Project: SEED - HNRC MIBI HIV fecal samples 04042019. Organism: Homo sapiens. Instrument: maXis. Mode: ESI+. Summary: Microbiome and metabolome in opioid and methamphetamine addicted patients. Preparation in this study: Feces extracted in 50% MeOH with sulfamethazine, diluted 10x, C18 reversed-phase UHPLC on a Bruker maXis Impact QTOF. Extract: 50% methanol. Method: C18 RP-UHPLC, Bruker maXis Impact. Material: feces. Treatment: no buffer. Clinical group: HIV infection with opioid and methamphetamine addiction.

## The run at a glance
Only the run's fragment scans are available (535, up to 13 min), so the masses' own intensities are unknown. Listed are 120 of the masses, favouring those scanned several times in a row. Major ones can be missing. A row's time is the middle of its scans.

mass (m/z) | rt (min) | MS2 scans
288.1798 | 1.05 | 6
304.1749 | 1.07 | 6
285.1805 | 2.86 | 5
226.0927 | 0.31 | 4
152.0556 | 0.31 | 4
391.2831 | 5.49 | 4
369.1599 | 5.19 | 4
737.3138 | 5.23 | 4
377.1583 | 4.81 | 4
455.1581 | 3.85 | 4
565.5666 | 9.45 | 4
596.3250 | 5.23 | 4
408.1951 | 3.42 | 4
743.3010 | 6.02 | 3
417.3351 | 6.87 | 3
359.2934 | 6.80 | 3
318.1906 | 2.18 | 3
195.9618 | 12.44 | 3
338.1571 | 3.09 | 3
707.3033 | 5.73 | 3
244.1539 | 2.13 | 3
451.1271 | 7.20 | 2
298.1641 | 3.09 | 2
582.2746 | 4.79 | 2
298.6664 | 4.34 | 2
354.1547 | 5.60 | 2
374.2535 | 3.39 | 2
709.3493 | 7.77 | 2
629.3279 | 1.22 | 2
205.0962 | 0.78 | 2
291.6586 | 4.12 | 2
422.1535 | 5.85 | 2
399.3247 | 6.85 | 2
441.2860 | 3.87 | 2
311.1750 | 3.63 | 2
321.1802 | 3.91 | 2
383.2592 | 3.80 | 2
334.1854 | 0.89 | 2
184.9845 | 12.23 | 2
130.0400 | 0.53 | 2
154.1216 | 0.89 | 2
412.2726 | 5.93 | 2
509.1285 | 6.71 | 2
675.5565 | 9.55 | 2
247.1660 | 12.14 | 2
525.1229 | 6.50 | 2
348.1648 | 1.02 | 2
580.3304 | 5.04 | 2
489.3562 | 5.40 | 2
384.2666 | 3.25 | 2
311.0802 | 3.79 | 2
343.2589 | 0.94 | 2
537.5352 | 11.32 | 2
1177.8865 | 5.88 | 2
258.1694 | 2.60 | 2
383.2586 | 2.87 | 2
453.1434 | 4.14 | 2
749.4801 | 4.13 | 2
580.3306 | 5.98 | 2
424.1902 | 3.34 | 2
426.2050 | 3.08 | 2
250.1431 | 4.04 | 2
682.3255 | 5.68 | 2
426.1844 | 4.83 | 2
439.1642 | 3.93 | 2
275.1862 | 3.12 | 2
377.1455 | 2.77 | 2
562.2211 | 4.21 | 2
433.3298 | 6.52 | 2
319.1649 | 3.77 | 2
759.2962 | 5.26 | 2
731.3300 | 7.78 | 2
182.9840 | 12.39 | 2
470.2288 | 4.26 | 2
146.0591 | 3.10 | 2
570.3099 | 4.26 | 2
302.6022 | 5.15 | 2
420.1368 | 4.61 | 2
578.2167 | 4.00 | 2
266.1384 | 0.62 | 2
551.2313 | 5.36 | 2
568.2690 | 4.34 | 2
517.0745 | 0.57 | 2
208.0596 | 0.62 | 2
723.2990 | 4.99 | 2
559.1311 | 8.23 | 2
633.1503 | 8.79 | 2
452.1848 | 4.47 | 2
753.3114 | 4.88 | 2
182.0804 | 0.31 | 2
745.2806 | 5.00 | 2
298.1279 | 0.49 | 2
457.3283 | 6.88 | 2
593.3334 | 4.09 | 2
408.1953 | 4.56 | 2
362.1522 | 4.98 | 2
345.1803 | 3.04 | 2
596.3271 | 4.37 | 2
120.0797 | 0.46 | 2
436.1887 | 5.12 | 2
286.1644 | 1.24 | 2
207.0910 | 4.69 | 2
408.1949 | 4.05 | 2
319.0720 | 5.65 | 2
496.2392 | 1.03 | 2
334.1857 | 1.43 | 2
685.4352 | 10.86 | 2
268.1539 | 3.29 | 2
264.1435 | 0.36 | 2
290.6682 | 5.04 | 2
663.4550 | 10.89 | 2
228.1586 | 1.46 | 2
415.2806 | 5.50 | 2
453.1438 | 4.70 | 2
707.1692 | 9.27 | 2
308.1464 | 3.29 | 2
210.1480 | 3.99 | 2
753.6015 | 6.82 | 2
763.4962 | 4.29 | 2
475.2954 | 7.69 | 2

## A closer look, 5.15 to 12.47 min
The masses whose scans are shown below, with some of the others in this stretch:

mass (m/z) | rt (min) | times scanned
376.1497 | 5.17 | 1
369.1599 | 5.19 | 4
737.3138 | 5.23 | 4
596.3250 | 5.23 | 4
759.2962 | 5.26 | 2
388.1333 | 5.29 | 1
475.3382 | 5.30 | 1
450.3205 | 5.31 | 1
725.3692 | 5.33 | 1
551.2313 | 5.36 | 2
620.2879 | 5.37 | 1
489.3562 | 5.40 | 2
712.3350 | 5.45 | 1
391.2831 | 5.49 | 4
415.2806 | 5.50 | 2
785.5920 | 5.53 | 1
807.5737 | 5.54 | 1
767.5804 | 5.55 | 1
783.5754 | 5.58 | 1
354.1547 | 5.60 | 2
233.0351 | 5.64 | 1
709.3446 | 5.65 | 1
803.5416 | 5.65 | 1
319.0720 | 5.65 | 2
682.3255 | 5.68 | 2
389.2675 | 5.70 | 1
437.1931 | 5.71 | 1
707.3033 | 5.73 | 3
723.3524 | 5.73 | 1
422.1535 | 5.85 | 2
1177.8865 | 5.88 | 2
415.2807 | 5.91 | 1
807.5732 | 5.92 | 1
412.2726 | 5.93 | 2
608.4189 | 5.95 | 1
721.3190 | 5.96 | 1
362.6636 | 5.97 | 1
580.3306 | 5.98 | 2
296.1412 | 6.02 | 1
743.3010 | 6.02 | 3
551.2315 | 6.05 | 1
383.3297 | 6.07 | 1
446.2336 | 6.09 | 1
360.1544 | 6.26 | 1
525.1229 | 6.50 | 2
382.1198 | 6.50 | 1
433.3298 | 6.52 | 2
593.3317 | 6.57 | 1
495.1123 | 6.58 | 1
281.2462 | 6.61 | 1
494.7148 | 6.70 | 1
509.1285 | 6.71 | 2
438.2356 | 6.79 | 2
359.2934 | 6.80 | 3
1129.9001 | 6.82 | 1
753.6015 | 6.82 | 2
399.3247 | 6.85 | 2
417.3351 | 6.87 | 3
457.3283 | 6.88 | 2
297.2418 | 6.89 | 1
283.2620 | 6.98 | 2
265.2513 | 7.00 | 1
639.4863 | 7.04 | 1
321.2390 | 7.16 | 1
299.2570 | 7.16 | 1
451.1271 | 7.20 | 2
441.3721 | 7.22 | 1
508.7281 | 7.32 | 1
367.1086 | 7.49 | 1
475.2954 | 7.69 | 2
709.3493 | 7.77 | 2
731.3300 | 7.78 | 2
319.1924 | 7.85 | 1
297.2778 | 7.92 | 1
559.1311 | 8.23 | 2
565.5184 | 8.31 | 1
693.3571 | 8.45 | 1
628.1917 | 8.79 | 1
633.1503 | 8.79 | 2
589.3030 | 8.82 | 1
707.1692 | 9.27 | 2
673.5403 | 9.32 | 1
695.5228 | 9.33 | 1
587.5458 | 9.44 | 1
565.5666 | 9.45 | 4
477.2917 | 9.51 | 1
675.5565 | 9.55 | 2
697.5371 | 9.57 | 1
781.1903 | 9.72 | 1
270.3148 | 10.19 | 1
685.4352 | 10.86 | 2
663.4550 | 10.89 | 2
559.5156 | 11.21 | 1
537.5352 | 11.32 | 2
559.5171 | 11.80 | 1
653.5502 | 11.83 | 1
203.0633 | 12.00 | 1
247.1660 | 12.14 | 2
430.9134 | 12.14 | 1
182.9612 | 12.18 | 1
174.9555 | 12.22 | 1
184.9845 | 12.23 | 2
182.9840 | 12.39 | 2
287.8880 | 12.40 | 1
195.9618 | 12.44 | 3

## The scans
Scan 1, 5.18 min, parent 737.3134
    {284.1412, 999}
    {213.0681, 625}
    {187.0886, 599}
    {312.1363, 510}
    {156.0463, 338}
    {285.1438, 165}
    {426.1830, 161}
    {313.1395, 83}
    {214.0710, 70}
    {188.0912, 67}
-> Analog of Ritonavir (CC(C)c1nc(CN(C)C(=O)NC(C(=O)NC(Cc2ccccc2)CC(O)C(Cc2ccccc2)NC(=O)OCc2cncs2)C(C)C)cs1); mass difference +15.9949, +O. That gives C37H48N6O6S2 ([M+H]+). Suggests an extra oxygen (hydroxylated or oxidized form). The link is tentative.
Peak assignments: 187.0886: C8H15N2OS+; 156.0463: C7H10NOS+

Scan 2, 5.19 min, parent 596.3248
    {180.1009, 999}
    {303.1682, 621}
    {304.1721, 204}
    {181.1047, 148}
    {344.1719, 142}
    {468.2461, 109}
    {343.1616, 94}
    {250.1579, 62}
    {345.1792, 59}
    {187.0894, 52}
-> [M+H]+ of C32H45N5O4S; best candidate, uncertain: CC(C)C(NC(=O)N(C)Cc1csc(C(C)(C)O)n1)C(=O)NC(Cc1ccccc1)CC(O)C(N)Cc1ccccc1.
Ranked candidates for C32H45N5O4S [M+H]+: CC(C)C(NC(=O)N(C)Cc1csc(C(C)(C)O)n1)C(=O)NC(Cc1ccccc1)CC(O)C(N)Cc1ccccc1, p=0.68; other, p=0.32
Peak assignments: 468.2461: C30H34N3S+; 345.1792: C19H25N2O4+; 343.1616: C19H23N2O4+; 303.1682: C17H23N2O3+; 187.0894: C8H15N2OS+; 180.1009: C10H14NO2+

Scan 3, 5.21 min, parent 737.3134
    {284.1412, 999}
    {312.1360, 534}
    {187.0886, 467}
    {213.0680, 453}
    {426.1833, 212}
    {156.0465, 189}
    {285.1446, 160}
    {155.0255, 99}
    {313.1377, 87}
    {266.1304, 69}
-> [M+H]+ of C37H48N6O6S2; best candidate, uncertain: Hydroxy Ritonavir, CC(C)C(NC(=O)N(C)Cc1csc(C(C)(C)O)n1)C(=O)NC(Cc1ccccc1)CC(O)C(Cc1ccccc1)NC(=O)OCc1cncs1. Likely class: Carboxylic acids and derivatives.
Ranked candidates for C37H48N6O6S2 [M+H]+: Hydroxy Ritonavir, CC(C)C(NC(=O)N(C)Cc1csc(C(C)(C)O)n1)C(=O)NC(Cc1ccccc1)CC(O)C(Cc1ccccc1)NC(=O)OCc1cncs1, p=0.67; other, p=0.33
Peak assignments: 266.1304: C13H20N3OS+; 187.0886: C8H15N2OS+; 156.0465: C7H10NOS+; 155.0255: C6H7N2OS+

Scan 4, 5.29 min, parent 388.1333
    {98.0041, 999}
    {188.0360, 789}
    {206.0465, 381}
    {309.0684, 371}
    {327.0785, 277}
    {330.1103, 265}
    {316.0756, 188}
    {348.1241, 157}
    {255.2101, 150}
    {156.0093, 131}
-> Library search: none. No confident formula.

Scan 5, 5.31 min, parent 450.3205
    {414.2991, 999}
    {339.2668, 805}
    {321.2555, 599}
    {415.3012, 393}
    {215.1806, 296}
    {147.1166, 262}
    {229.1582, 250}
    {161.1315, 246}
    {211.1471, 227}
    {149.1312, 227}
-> [M+H]+ of glycodeoxycholic acid (C26H43NO5); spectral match. CC(CCC(=O)NCC(=O)O)C1CCC2C3CCC4CC(O)CCC4(C)C3CC(O)C12C. Belongs to Steroids and steroid derivatives.
Peak assignments: 414.2991: C26H40NO3+ (loss of 2 H2O); 339.2668: C24H35O+; 321.2555: C24H33+; 229.1582: C16H21O+; 211.1471: C16H19+; 161.1315: C12H17+; 149.1312: C11H17+; 147.1166: C11H15+

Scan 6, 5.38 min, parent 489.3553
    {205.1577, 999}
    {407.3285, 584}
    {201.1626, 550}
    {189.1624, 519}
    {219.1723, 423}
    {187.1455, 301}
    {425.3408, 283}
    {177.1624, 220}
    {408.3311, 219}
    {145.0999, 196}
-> C30H48O5, [M+H]+: euscaphic acid or an isomer (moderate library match). C1CC(C)C(C)(O)C2C3=CCC4C5(C)CC(O)C(O)C(C)(C)C5CCC4(C)C3(C)CCC12C(=O)O Ambiguous: arjunic acid (CC1(C)CCC2(C(=O)O)CCC3(C)C(=CCC4C5(C)CC(O)C(O)C(C)(C)C5CCC43C)C2C1O) fits too. Class: Lipids and lipid-like molecules / Prenol lipids.
Peak assignments: 425.3408: C29H45O2+ (loss of CH2O2 + H2O); 407.3285: C29H43O+; 219.1723: C15H23O+; 205.1577: C14H21O+; 201.1626: C15H21+; 189.1624: C14H21+; 187.1455: C14H19+; 177.1624: C13H21+; 145.0999: C11H13+

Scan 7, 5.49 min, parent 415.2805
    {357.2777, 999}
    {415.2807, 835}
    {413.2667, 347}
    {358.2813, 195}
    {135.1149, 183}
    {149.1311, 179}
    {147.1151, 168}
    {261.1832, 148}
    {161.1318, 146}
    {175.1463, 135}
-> The ion is C24H40NaO4+. Likely class: Steroids and steroid derivatives.
Peak assignments: 415.2807: C24H40NaO4+ (precursor); 357.2777: C24H37O2+; 261.1832: C17H25O2+ (loss of C7H15NaO2); 175.1463: C13H19+; 161.1318: C12H17+; 149.1311: C11H17+; 147.1151: C11H15+; 135.1149: C10H15+

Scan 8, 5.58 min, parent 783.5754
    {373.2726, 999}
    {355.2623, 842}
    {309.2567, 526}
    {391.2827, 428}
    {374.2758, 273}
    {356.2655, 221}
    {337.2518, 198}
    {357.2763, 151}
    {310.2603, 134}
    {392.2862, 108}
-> Ion formula probably C48H79O8+. This spectrum alone may not be enough to confirm it.
Ranked candidates for C48H78O8 [M+H]+: CC(CCC(=O)O)C1CCC2C3C(O)CC4CC(OC(=O)CCC(C)C5CCC6C7C(O)CC8CC(O)CCC8(C)C7CC(O)C56C)CCC4(C)C3CCC12C, p=0.20; CC(CCC(=O)OC1CCC2(C)C(C1)CC(O)C1C2CC(O)C2(C)C(C(C)CCC(=O)O)CCC12)C1CCC2C3CCC4CC(O)CCC4(C)C3CC(O)C12C, p=0.05; CC(CCC(=O)OC1CCC2(C)C(C1)CC(O)C1C2CC(O)C2(C)C(C(C)CCC(=O)O)CCC12)C1CCC2C3C(O)CC4CC(O)CCC4(C)C3CCC12C, p=0.04; other, p=0.71
Peak assignments: 391.2827: C24H39O4+; 373.2726: C24H37O3+; 357.2763: C24H37O2+; 355.2623: C24H35O2+; 337.2518: C24H33O+; 309.2567: C23H33+

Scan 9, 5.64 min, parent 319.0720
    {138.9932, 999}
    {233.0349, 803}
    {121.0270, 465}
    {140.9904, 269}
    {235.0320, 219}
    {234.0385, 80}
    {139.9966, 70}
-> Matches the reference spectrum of Fenofibric acid. Formula C17H15ClO4, ion [M+H]+, structure c1cc(C(=O)c2ccc(OC(C)(C)C(=O)O)cc2)ccc1Cl. Compound class: Benzenoids > Benzene and substituted derivatives.
Peak assignments: 233.0349: C13H10ClO2+ (*Oc1ccc(C(=O)c2ccc(Cl)cc2)cc1); 138.9932: C7H4ClO+ (*C(=O)c1ccc(Cl)cc1); 121.0270: C7H5O2+ (loss of C10H11ClO2)

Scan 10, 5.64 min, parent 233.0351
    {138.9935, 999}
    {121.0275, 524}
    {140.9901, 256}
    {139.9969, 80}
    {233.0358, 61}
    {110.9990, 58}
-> Likely formula C13H9ClO2 ([M+H]+, ion C13H10ClO2+). Likely class: Benzene and substituted derivatives.
Peak assignments: 233.0358: C13H10ClO2+ (precursor); 138.9935: C7H4ClO+ (loss of C6H6O); 121.0275: C7H5O2+ (loss of C6H5Cl); 110.9990: C6H4Cl+ (loss of C7H6O2)

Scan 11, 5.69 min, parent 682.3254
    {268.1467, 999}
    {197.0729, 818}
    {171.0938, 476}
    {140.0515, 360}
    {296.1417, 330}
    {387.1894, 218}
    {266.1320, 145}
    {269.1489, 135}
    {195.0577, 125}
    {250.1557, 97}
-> Likely formula C35H47N5O7S ([M+H]+, ion C35H48N5O7S+).
Ranked candidates for C35H47N5O7S [M+H]+: CC(C)c1nc(CN(C)C(=O)NC(C(=O)NC(Cc2ccccc2)CC(O)C(Cc2ccccc2)NC(=O)OCC(=O)O)C(C)C)cs1 (in silico), p=0.19; CC(C)c1nc(CN(C)C(=O)NC(C(=O)NC(Cc2ccccc2)C(O)CC(Cc2ccccc2)NC(=O)OCC(=O)O)C(C)C)cs1 (in silico), p=0.04; other, p=0.77
Peak assignments: 266.1320: C9H20N3O6+; 197.0729: C9H13N2OS+; 195.0577: C9H11N2OS+; 171.0938: C8H15N2S+; 140.0515: C7H10NS+

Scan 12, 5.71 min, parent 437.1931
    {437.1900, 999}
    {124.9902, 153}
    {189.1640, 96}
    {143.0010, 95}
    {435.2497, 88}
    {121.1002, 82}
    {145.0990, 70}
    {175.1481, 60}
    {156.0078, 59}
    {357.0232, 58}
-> Ion formula probably C24H30NaO6+. This scan alone may not settle the call.

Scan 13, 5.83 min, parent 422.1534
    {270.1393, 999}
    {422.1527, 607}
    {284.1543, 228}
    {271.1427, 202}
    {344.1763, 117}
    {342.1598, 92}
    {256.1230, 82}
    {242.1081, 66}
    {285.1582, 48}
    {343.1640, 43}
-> [M+H]+ of C20H24FN3O4S; a weak lead is CC(C)c1nc(N(C)S(C)(=O)=O)nc(-c2ccc(F)cc2)c1C=CC1OCCO1 or something close to it.
Peak assignments: 422.1527: C20H25FN3O4S+ (precursor); 344.1763: C19H23FN3O2+ (loss of CH2O2S); 284.1543: C17H19FN3+ (loss of C3H6O4S); 256.1230: C15H15FN3+ (loss of C5H10O4S)

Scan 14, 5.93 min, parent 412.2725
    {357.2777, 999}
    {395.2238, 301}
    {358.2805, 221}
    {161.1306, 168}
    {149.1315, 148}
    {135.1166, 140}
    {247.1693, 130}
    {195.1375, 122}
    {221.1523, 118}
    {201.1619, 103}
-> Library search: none. No confident formula. Small ions: 161.1306 C12H17+, 149.1315 C11H17+, 135.1166 C10H15+.

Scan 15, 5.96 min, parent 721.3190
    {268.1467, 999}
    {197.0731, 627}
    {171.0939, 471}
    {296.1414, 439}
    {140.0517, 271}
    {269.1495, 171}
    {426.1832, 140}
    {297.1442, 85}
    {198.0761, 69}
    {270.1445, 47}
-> C37H48N6O5S2, seen as [M+H]+. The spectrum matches Ritonavir, CC(C)c1nc(CN(C)C(=O)NC(C(=O)NC(Cc2ccccc2)CC(O)C(Cc2ccccc2)NC(=O)OCc2cncs2)C(C)C)cs1 (MSI level 2). Belongs to Carboxylic acids and derivatives.
Peak assignments: 268.1467: C13H22N3OS+ (*C(NC(=O)N(C)Cc1csc(C(C)C)n1)C(C)C); 197.0731: C9H13N2OS+ (*C(=O)N(C)Cc1csc(C(C)C)n1); 171.0939: C8H15N2S+ (*N(C)Cc1csc(C(C)C)n1); 140.0517: C7H10NS+ (*Cc1csc(C(C)C)n1)

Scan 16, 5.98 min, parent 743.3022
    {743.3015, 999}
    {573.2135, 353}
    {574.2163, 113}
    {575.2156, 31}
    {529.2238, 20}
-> Comes out with scan 15, and together they fit one molecule, C37H48N6O5S2, as [M+H]+ there and [M+Na]+ here. Putatively Ritonavir (C37H48N6O5S2, [M+Na]+): CC(C)C(NC(=O)N(C)Cc1csc(C(C)C)n1)C(=O)NC(Cc1ccccc1)CC(O)C(Cc1ccccc1)NC(=O)OCc1cncs1. Compound class: Carboxylic acids and derivatives.

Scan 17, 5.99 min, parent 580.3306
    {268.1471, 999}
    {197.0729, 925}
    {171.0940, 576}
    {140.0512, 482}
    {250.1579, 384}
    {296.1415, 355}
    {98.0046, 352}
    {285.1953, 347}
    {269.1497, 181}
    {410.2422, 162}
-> [M+H]+ of C32H45N5O3S; a weak lead is CC(C)c1nc(CN(C)C(=O)NC(C(=O)NC(Cc2ccccc2)CC(O)C(N)Cc2ccccc2)C(C)C)cs1 or something close to it. Likely class: Carboxylic acids and derivatives.
Ranked candidates for C32H45N5O3S [M+H]+: CC(C)c1nc(CN(C)C(=O)NC(C(=O)NC(Cc2ccccc2)CC(O)C(N)Cc2ccccc2)C(C)C)cs1, p=0.46; other, p=0.54
Peak assignments: 285.1953: C18H25N2O+; 197.0729: C9H13N2OS+; 171.0940: C8H15N2S+; 140.0512: C7H10NS+; 98.0046: C4H4NS+

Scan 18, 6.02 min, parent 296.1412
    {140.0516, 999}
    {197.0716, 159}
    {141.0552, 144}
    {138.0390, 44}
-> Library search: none. Formula candidates: C14H22N3O2S+ 0.33.

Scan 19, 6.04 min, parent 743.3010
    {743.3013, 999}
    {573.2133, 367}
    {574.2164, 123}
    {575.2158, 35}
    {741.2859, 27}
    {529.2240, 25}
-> Elutes with scan 15, and the two masses fit one molecule, C37H48N6O5S2, as [M+H]+ there and [M+Na]+ here. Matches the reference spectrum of Ritonavir. Formula C37H48N6O5S2, ion [M+Na]+, structure CC(C)c1nc(CN(C)C(=O)NC(C(=O)NC(Cc2ccccc2)CC(O)C(Cc2ccccc2)NC(=O)OCc2cncs2)C(C)C)cs1. Class: Organic acids and derivatives / Carboxylic acids and derivatives.

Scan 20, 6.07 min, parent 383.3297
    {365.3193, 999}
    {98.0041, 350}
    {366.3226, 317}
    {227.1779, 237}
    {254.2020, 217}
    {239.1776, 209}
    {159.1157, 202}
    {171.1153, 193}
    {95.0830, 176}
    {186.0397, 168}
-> The ion is C27H43O+. Likely class: Steroids and steroid derivatives.
Ranked candidates for C27H46O3 [M+H-2H2O]+: CC(C)=CCCC(C)C1CCC2C3C(O)CC4CC(O)CCC4(C)C3CC(O)C12C, p=0.23; other, p=0.77
Peak assignments: 365.3193: C27H41+ (loss of H2O); 254.2020: C19H26+•; 239.1776: C18H23+ (loss of C9H20O); 227.1779: C17H23+ (loss of C10H20O); 171.1153: C13H15+; 159.1157: C12H15+

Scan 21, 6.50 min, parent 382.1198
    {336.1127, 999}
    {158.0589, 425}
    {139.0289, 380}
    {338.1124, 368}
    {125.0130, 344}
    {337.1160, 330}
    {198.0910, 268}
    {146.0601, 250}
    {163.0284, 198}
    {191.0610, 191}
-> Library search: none. No confident formula. Precursor loses CH2O2 to 336.1127.

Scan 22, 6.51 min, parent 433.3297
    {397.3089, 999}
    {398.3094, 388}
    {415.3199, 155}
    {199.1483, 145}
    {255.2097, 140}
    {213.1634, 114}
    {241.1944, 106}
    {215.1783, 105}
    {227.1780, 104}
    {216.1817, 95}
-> [M+H-H2O]+ of C27H46O5; probably trihydroxycholestanoic acid, CC(CCCC(C)C1CCC2C3C(O)CC4CC(O)CCC4(C)C3CC(O)C12C)C(=O)O or a near isomer. Likely class: Steroids and steroid derivatives.
Ranked candidates: trihydroxycholestanoic acid, CC(CCCC(C)C1CCC2C3C(O)CC4CC(O)CCC4(C)C3CC(O)C12C)C(=O)O as [M+H-H2O]+, p=0.13; 3beta,7alpha-Dihydroxy-5-cholestenoate, CC(CCCC(C)C1CCC2C3C(O)C=C4CC(O)CCC4(C)C3CCC12C)C(=O)O as [M+H]+, p=0.04; 3beta,4beta-dihydroxycholest-5-en-26-oate, CC(CCCC(C)C1CCC2C3CC=C4C(O)C(O)CCC4(C)C3CCC12C)C(=O)O as [M+H]+, p=0.04; other, p=0.79
Peak assignments: 415.3199: C27H43O3+ (loss of H2O); 397.3089: C27H41O2+ (loss of 2 H2O); 255.2097: C19H27+ (loss of C8H18O4); 241.1944: C18H25+ (loss of C9H20O4); 227.1780: C17H23+; 215.1783: C16H23+; 213.1634: C16H21+

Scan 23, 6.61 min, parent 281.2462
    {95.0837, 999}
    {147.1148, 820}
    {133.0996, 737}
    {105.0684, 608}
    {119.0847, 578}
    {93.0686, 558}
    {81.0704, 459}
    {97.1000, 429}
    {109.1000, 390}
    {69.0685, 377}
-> The ion is C18H33O2+. Likely class: Fatty Acyls.
Peak assignments: 147.1148: C11H15+; 133.0996: C10H13+; 119.0847: C9H11+; 109.1000: C8H13+ (loss of C10H20O2); 105.0684: C8H9+; 97.1000: C7H13+ (loss of C11H20O2); 93.0686: C7H9+ (loss of C11H24O2); 69.0685: C5H9+

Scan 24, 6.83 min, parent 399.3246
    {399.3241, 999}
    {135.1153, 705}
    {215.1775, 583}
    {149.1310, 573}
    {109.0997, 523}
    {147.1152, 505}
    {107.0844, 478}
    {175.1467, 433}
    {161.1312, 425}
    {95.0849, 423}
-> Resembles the [M+H-2H2O]+ spectrum of 5beta-Cholestane-3alpha,7alpha,26-triol (CC(CO)CCCC(C)C1CCC2C3C(O)CC4CC(O)CCC4(C)C3CCC12C, m/z 385.3465); the precursor differs by +O -H2. That gives C27H43O2+. Suggests CH2 oxidized to a carbonyl. The link is tentative.
Peak assignments: 399.3241: C27H43O2+ (precursor); 215.1775: C16H23+ (loss of C11H20O2); 175.1467: C13H19+; 161.1312: C12H17+; 149.1310: C11H17+; 147.1152: C11H15+; 135.1153: C10H15+; 109.0997: C8H13+; 107.0844: C8H11+; 95.0849: C7H11+

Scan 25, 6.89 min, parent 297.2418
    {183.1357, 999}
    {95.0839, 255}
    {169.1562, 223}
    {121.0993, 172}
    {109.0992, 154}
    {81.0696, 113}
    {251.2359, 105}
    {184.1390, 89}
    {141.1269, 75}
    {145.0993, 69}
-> The ion is C18H33O3+.
Peak assignments: 251.2359: C17H31O+ (loss of CH2O2); 183.1357: C11H19O2+ (loss of C7H14O); 145.0993: C11H13+; 141.1269: C9H17O+ (loss of C9H16O2); 121.0993: C9H13+ (loss of C9H20O3); 95.0839: C7H11+; 81.0696: C6H9+

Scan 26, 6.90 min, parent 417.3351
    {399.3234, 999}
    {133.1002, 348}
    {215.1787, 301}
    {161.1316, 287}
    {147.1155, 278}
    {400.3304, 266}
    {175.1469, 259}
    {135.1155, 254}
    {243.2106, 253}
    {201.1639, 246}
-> The ion is C27H45O3+. Likely class: Steroids and steroid derivatives.
Peak assignments: 400.3304: C27H44O2+•; 399.3234: C27H43O2+ (loss of H2O); 215.1787: C16H23+; 175.1469: C13H19+; 161.1316: C12H17+; 147.1155: C11H15+; 135.1155: C10H15+; 133.1002: C10H13+

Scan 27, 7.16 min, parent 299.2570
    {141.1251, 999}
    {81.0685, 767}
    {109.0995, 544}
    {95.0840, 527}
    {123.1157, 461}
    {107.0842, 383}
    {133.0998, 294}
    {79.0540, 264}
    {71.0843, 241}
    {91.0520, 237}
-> The ion is C18H35O3+. Likely class: Fatty Acyls.
Peak assignments: 133.0998: C10H13+; 123.1157: C9H15+ (loss of C9H20O3); 109.0995: C8H13+ (loss of C10H22O3); 107.0842: C8H11+; 95.0840: C7H11+; 81.0685: C6H9+; 79.0540: C6H7+; 71.0843: C5H11+

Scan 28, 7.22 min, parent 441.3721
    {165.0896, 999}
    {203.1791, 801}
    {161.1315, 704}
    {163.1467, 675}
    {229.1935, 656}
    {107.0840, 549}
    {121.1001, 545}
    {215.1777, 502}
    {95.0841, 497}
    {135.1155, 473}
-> The ion is C30H49O2+. Likely class: Prenol lipids.
Peak assignments: 229.1935: C17H25+; 215.1777: C16H23+; 203.1791: C15H23+; 165.0896: C10H13O2+; 163.1467: C12H19+; 161.1315: C12H17+; 135.1155: C10H15+; 121.1001: C9H13+; 107.0840: C8H11+; 95.0841: C7H11+

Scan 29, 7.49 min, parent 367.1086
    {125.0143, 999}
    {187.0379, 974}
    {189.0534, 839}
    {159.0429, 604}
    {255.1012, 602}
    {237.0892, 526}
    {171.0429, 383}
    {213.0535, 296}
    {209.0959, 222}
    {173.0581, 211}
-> Tentative: Atovaquone (C22H19ClO3, [M+H]+), c12ccccc1C(O)=C(C1CCC(c3ccc(Cl)cc3)CC1)C(=O)C2=O, or a close isomer. Alternative with the same formula: Oc1c(C2=CCC(c3ccc(Cl)cc3)CC2)c(O)c2ccccc2c1O. (Benzenoids > Naphthalenes).
Peak assignments: 255.1012: C16H15O3+ (loss of C6H5Cl); 237.0892: C16H13O2+ (loss of C6H7ClO); 213.0535: C13H9O3+ (loss of C9H11Cl); 189.0534: C11H9O3+ (loss of C11H11Cl); 187.0379: C11H7O3+ (loss of C11H13Cl); 173.0581: C11H9O2+ (loss of C11H11ClO); 171.0429: C11H7O2+ (loss of C11H13ClO); 159.0429: C10H7O2+; 125.0143: C7H6Cl+

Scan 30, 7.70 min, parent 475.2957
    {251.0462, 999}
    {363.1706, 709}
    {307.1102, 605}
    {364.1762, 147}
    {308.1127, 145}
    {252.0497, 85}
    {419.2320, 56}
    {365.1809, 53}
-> Likely formula C28H43O4P ([M+H]+, ion C28H44O4P+).

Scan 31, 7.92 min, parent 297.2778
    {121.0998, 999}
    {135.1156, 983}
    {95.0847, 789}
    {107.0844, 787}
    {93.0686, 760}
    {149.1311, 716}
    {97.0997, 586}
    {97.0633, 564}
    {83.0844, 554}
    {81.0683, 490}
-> Likely formula C19H36O2 ([M+H]+, ion C19H37O2+). Likely class: Fatty Acyls.
Peak assignments: 149.1311: C11H17+; 135.1156: C10H15+; 121.0998: C9H13+; 107.0844: C8H11+; 97.0997: C7H13+; 97.0633: C6H9O+; 95.0847: C7H11+; 93.0686: C7H9+; 83.0844: C6H11+; 81.0683: C6H9+

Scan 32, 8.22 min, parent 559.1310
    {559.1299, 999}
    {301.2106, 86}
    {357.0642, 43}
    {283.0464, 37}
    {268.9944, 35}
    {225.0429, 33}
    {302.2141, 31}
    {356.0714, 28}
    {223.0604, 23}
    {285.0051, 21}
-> Reads as siloxane background ion. This scan alone may not settle the call.

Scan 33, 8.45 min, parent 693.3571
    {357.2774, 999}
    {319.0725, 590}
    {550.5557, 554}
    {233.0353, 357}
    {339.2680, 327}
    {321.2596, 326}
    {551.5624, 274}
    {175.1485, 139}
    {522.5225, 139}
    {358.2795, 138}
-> Likely formula C41H53ClO7 ([M+H]+, ion C41H54ClO7+).
Ranked candidates for C41H53ClO7 [M+H]+: CC(CCC(=O)O)C1CCC2C3C(O)CC4CC(OC(=O)C(C)(C)Oc5ccc(C(=O)c6ccc(Cl)cc6)cc5)CCC4(C)C3CCC12C (in silico), p=0.19; other, p=0.81
Peak assignments: 357.2774: C24H37O2+; 321.2596: C17H37O5+

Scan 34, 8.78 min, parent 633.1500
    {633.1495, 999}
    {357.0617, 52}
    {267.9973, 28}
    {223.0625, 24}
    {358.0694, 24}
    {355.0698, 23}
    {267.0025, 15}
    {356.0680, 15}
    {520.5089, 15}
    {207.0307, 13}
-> Reads as siloxane background ion. This scan alone may not settle the call.

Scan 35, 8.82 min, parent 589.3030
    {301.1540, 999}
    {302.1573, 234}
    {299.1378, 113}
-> Likely formula C33H40N4O6 ([M+H]+, ion C33H41N4O6+). Likely class: Tetrapyrroles and derivatives.
Ranked candidates for C33H40N4O6 [M+H]+: CCC1=C(C)C(=Cc2[nH]c(Cc3[nH]c(C=C4NC(=O)C(CC)=C4C)c(C)c3CCC(=O)O)c(CCC(=O)O)c2C)NC1=O, p=0.25; CCC1=C(C)C(=Cc2[nH]c(Cc3[nH]c(C=C4NC(=O)C(C)=C4CC)c(C)c3CCC(=O)O)c(CCC(=O)O)c2C)NC1=O, p=0.20; CCC1=C(C)C(=O)N=C1Cc1[nH]c(Cc2[nH]c(CC3=NC(=O)C(C)=C3CC)c(C)c2CCC(=O)O)c(CCC(=O)O)c1C, p=0.06; CCC1=C(C)C(=O)NC1=Cc1[nH]c(Cc2[nH]c(CC3=NC(=O)C(C)=C3CC)c(CCC(=O)O)c2C)c(C)c1CCC(=O)O, p=0.04; other, p=0.45
Peak assignments: 301.1540: C17H21N2O3+; 299.1378: C17H19N2O3+

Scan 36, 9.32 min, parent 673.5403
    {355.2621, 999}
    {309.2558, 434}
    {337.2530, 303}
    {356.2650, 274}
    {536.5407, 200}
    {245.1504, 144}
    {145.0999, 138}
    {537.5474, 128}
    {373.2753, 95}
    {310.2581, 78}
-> The ion is C42H73O6+. This scan alone may not settle the call.
Peak assignments: 355.2621: C24H35O2+; 309.2558: C23H33+; 245.1504: C16H21O2+; 145.0999: C11H13+

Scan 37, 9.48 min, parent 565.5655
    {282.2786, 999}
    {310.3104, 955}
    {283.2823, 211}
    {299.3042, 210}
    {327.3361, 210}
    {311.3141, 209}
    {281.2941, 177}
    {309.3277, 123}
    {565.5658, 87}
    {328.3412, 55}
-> [M+H]+ of C36H72N2O2; probably N-[2-(hexadecanoylamino)ethyl]octadecanamide, CCCCCCCCCCCCCCCCCC(=O)NCCNC(=O)CCCCCCCCCCCCCCC or a near isomer. Likely class: Fatty Acyls.
Peak assignments: 565.5658: C36H73N2O2+ (precursor); 327.3361: C20H43N2O+; 299.3042: C18H39N2O+; 282.2786: C18H36NO+; 281.2941: C18H37N2+

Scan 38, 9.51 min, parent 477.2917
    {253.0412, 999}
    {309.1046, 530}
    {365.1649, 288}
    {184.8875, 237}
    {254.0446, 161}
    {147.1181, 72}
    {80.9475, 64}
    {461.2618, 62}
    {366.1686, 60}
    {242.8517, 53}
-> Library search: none. Formula candidates: C30H41N2OS+ 0.14.

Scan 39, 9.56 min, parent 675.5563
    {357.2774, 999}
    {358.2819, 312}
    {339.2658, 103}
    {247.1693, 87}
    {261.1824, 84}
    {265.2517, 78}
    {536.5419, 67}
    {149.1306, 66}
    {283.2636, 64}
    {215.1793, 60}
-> Likely formula C42H74O6 ([M+H]+, ion C42H75O6+). Likely class: Steroids and steroid derivatives.
Ranked candidates for C42H74O6 [M+H]+: CCCCCCC(O)CCCCCCCCCCC(=O)OC1CCC2(C)C(CCC3C2CC(O)C2(C)C(C(C)CCC(=O)O)CCC32)C1 (in silico), p=0.08; CCCCCCC(O)CCCCCCCCCCC(=O)OC1CCC2(C)C(C1)CC(O)C1C2CCC2(C)C(C(C)CCC(=O)O)CCC12 (in silico), p=0.06; other, p=0.86
Peak assignments: 357.2774: C24H37O2+; 339.2658: C24H35O+; 265.2517: C18H33O+; 261.1824: C17H25O2+; 149.1306: C11H17+

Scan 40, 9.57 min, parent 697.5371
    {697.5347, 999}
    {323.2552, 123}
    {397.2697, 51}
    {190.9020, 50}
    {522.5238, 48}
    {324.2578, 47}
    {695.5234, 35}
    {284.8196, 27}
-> Comes out with scan 39, and together they fit one molecule, C42H74O6, as [M+H]+ there and [M+Na]+ here. That would make the ion C42H74NaO6+.

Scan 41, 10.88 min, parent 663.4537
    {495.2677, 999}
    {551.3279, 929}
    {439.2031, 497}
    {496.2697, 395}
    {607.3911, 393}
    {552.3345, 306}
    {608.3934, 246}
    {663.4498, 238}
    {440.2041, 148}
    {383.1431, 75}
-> The ion is C42H64O4P+. This scan alone may not settle the call.

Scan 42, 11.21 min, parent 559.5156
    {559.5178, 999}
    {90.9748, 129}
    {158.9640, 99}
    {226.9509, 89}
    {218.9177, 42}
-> Reads as inorganic or metal-containing ion. This scan alone may not settle the call.

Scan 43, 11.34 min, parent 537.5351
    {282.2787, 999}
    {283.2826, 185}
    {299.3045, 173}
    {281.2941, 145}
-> [M+H]+ of C34H68N2O2; a weak lead is N-[2-(hexadecanoylamino)ethyl]hexadecanamide, CCCCCCCCCCCCCCCC(=O)NCCNC(=O)CCCCCCCCCCCCCCC or something close to it. Likely class: Fatty Acyls.
Peak assignments: 299.3045: C18H39N2O+; 282.2787: C18H36NO+; 281.2941: C18H37N2+

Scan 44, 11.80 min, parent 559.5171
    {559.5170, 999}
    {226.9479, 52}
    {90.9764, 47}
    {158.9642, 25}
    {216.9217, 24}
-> Reads as inorganic or metal-containing ion.

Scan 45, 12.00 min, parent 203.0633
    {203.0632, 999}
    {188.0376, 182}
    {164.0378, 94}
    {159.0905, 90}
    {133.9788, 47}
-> Likely formula C11H10N2S ([M+H]+, ion C11H11N2S+). Likely class: Benzimidazoles. This scan alone may not settle the call.
Ranked candidates: 1,6-dimethyl-[1,3]thiazolo[3,2-a]benzimidazole, Cc1ccc2c(c1)nc1scc(C)n12 as [M+H]+, p=0.25; 1,4-dimethyl-[1,3]thiazolo[3,2-a]benzimidazol-4-ium, Cc1csc2n1c1ccccc1[n+]2C as [M]+, p=0.14; Cc1ccc2nc3scc(C)n3c2c1 as [M+H]+ (in silico), p=0.09; other, p=0.52
Peak assignments: 203.0632: C11H11N2S+ (precursor); 188.0376: C10H8N2S+•; 159.0905: C10H11N2+ (loss of CS)

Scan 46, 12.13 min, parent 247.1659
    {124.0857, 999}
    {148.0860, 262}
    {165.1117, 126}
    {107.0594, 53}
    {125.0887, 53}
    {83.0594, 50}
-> Ion formula probably C12H19N6+.
Peak assignments: 165.1117: C8H13N4+ (loss of C4H6N2); 148.0860: C8H10N3+ (loss of C4H9N3); 124.0857: C6H10N3+ (loss of C6H9N3); 107.0594: C6H7N2+ (loss of C6H12N4); 83.0594: C4H7N2+ (loss of C8H12N4)

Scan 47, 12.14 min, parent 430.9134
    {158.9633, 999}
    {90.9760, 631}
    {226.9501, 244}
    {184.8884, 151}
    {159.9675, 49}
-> Reads as salt cluster ion.

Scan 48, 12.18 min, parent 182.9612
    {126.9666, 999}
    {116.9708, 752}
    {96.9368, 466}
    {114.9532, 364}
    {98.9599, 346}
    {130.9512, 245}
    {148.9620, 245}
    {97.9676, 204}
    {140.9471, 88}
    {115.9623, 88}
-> Reads as inorganic or metal-containing ion.

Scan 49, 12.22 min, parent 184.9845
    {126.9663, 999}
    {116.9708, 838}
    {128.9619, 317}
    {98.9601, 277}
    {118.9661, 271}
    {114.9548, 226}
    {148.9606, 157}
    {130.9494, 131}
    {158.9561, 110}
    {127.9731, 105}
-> Reads as inorganic or metal-containing ion.

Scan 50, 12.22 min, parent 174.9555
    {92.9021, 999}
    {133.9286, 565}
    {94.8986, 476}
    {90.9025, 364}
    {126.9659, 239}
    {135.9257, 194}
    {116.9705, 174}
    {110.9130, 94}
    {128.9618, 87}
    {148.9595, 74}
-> Reads as inorganic or metal-containing ion.

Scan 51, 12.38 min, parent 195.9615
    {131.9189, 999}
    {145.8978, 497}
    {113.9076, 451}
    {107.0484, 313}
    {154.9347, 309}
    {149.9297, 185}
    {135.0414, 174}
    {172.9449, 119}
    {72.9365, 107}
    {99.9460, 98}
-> Reads as inorganic or metal-containing ion.

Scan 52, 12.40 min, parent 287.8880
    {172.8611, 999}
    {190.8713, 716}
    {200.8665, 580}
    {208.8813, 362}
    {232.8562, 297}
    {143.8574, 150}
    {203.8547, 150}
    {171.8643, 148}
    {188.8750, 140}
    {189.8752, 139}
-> Reads as inorganic or metal-containing ion.

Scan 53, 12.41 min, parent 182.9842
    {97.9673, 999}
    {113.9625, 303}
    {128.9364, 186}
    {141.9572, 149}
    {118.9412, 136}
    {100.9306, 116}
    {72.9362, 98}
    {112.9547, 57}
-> Reads as inorganic or metal-containing ion.

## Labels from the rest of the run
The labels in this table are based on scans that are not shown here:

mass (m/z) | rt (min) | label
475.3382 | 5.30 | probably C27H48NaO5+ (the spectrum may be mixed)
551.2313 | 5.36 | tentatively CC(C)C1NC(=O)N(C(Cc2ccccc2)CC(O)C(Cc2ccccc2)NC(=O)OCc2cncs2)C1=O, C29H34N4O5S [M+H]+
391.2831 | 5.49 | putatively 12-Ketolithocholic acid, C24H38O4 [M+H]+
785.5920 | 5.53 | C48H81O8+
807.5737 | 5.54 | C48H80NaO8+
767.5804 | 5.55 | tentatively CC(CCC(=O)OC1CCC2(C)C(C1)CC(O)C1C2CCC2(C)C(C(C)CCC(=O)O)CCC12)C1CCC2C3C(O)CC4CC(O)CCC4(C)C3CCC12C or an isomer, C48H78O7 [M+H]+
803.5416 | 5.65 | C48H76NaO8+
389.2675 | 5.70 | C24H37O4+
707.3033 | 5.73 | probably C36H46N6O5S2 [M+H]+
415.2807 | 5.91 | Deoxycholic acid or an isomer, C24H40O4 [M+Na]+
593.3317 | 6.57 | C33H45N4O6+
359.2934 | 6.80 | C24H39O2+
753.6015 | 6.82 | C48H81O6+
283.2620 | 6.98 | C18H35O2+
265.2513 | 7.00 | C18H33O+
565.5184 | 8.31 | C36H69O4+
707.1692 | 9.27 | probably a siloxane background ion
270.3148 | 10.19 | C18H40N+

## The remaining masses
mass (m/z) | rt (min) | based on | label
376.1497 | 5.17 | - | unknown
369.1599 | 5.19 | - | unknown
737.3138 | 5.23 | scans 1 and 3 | tentatively Hydroxy Ritonavir, C37H48N6O6S2 [M+H]+
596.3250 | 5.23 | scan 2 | tentatively CC(C)C(NC(=O)N(C)Cc1csc(C(C)(C)O)n1)C(=O)NC(Cc1ccccc1)CC(O)C(N)Cc1ccccc1, C32H45N5O4S [M+H]+
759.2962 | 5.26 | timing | probably [M+Na]+ of the molecule that gives 737.3138 (tentatively Hydroxy Ritonavir)
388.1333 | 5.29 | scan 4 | unknown
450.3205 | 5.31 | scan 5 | putatively glycodeoxycholic acid, C26H43NO5 [M+H]+
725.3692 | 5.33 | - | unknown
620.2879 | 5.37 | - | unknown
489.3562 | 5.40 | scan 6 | tentatively euscaphic acid or an isomer, C30H48O5 [M+H]+
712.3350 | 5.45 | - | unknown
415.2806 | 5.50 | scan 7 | C24H40NaO4+
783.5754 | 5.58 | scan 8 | tentatively C48H79O8+
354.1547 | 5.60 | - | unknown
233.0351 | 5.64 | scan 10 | probably C13H9ClO2 [M+H]+
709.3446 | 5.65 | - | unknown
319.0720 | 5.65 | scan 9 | putatively Fenofibric acid, C17H15ClO4 [M+H]+
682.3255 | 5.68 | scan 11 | probably C35H47N5O7S [M+H]+
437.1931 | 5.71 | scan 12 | tentatively C24H30NaO6+
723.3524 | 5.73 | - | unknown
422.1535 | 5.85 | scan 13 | tentatively CC(C)c1nc(N(C)S(C)(=O)=O)nc(-c2ccc(F)cc2)c1C=CC1OCCO1 or an isomer, C20H24FN3O4S [M+H]+
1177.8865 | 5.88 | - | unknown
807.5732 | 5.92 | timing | probably [2M+Na]+ of the molecule that gives 415.2807 (Deoxycholic acid or an isomer)
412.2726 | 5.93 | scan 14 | unknown
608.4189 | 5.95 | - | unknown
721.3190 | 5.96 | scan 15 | putatively Ritonavir, C37H48N6O5S2 [M+H]+
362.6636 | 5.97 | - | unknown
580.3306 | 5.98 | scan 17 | tentatively CC(C)c1nc(CN(C)C(=O)NC(C(=O)NC(Cc2ccccc2)CC(O)C(N)Cc2ccccc2)C(C)C)cs1 or an isomer, C32H45N5O3S [M+H]+
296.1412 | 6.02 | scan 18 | unknown
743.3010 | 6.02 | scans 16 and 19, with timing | probably [M+Na]+ of the molecule that gives 721.3190 (putatively Ritonavir)
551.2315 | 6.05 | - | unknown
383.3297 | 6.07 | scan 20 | C27H43O+
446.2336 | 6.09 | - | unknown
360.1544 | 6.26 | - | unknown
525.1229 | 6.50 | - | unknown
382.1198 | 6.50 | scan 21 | unknown
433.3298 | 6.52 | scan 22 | likely trihydroxycholestanoic acid or an isomer, C27H46O5 [M+H-H2O]+
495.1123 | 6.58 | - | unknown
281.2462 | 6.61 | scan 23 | C18H33O2+
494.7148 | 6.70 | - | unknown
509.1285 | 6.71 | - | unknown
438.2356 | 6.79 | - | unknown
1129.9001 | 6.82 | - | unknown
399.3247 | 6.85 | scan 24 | C27H43O2+
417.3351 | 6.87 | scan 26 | C27H45O3+
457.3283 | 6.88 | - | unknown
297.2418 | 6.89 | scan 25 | C18H33O3+
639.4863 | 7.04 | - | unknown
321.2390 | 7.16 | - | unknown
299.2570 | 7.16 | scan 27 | C18H35O3+
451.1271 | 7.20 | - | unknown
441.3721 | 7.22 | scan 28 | C30H49O2+
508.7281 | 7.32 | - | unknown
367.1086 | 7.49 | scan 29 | tentatively Atovaquone or an isomer, C22H19ClO3 [M+H]+
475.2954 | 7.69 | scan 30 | probably C28H43O4P [M+H]+
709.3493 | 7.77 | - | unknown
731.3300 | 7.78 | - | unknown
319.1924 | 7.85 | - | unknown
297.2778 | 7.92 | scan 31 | probably C19H36O2 [M+H]+
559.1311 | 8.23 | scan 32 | probably a siloxane background ion
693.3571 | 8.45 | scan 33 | probably C41H53ClO7 [M+H]+
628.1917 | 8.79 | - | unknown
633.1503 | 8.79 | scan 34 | probably a siloxane background ion
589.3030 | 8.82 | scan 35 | probably C33H40N4O6 [M+H]+
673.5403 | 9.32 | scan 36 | probably C42H73O6+
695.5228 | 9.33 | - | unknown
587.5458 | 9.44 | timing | probably [M+Na]+ of the molecule that gives 565.5666 (likely N-[2-(hexadecanoylamino)ethyl]octadecanamide or an isomer), usually a lab contaminant
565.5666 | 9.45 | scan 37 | likely N-[2-(hexadecanoylamino)ethyl]octadecanamide or an isomer, C36H72N2O2 [M+H]+, usually a lab contaminant
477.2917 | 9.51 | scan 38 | unknown
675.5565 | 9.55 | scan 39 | probably C42H74O6 [M+H]+
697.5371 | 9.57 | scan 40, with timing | probably [M+Na]+ of the molecule that gives 675.5565 (C42H74O6)
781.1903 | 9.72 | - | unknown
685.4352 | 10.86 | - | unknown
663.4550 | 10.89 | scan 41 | probably C42H64O4P+
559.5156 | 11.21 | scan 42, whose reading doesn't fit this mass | unknown
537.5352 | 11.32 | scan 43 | tentatively N-[2-(hexadecanoylamino)ethyl]hexadecanamide or an isomer, C34H68N2O2 [M+H]+, usually a lab contaminant
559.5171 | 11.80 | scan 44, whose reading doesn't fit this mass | unknown
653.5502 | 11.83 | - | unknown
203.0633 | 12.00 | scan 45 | probably C11H10N2S [M+H]+
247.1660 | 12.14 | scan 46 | tentatively C12H19N6+
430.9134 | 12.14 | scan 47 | probably a salt cluster ion
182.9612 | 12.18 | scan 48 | probably an inorganic or metal-containing ion
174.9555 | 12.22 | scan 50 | probably an inorganic or metal-containing ion
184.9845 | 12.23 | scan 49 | probably an inorganic or metal-containing ion
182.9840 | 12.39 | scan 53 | probably an inorganic or metal-containing ion
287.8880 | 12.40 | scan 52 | probably an inorganic or metal-containing ion
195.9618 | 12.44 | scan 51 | probably an inorganic or metal-containing ion

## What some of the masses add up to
- At 5.23 min, 2 masses probably come from one molecule, tentatively Hydroxy Ritonavir (C37H48N6O6S2): 737.3138 [M+H]+ and 759.2962 [M+Na]+.
- At 5.91 min, 2 masses probably come from one molecule, Deoxycholic acid or an isomer (C24H40O4): 415.2807 [M+Na]+ and 807.5732 [2M+Na]+.
- At 5.96 min, 2 masses probably come from one molecule, putatively Ritonavir (C37H48N6O5S2): 721.3190 [M+H]+ and 743.3010 [M+Na]+.
- At 9.45 min, 2 masses probably come from one molecule, likely N-[2-(hexadecanoylamino)ethyl]octadecanamide or an isomer (C36H72N2O2), usually a lab contaminant: 565.5666 [M+H]+ and 587.5458 [M+Na]+.
- At 9.55 min, 2 masses probably come from one molecule, C42H74O6: 675.5565 [M+H]+ and 697.5371 [M+Na]+.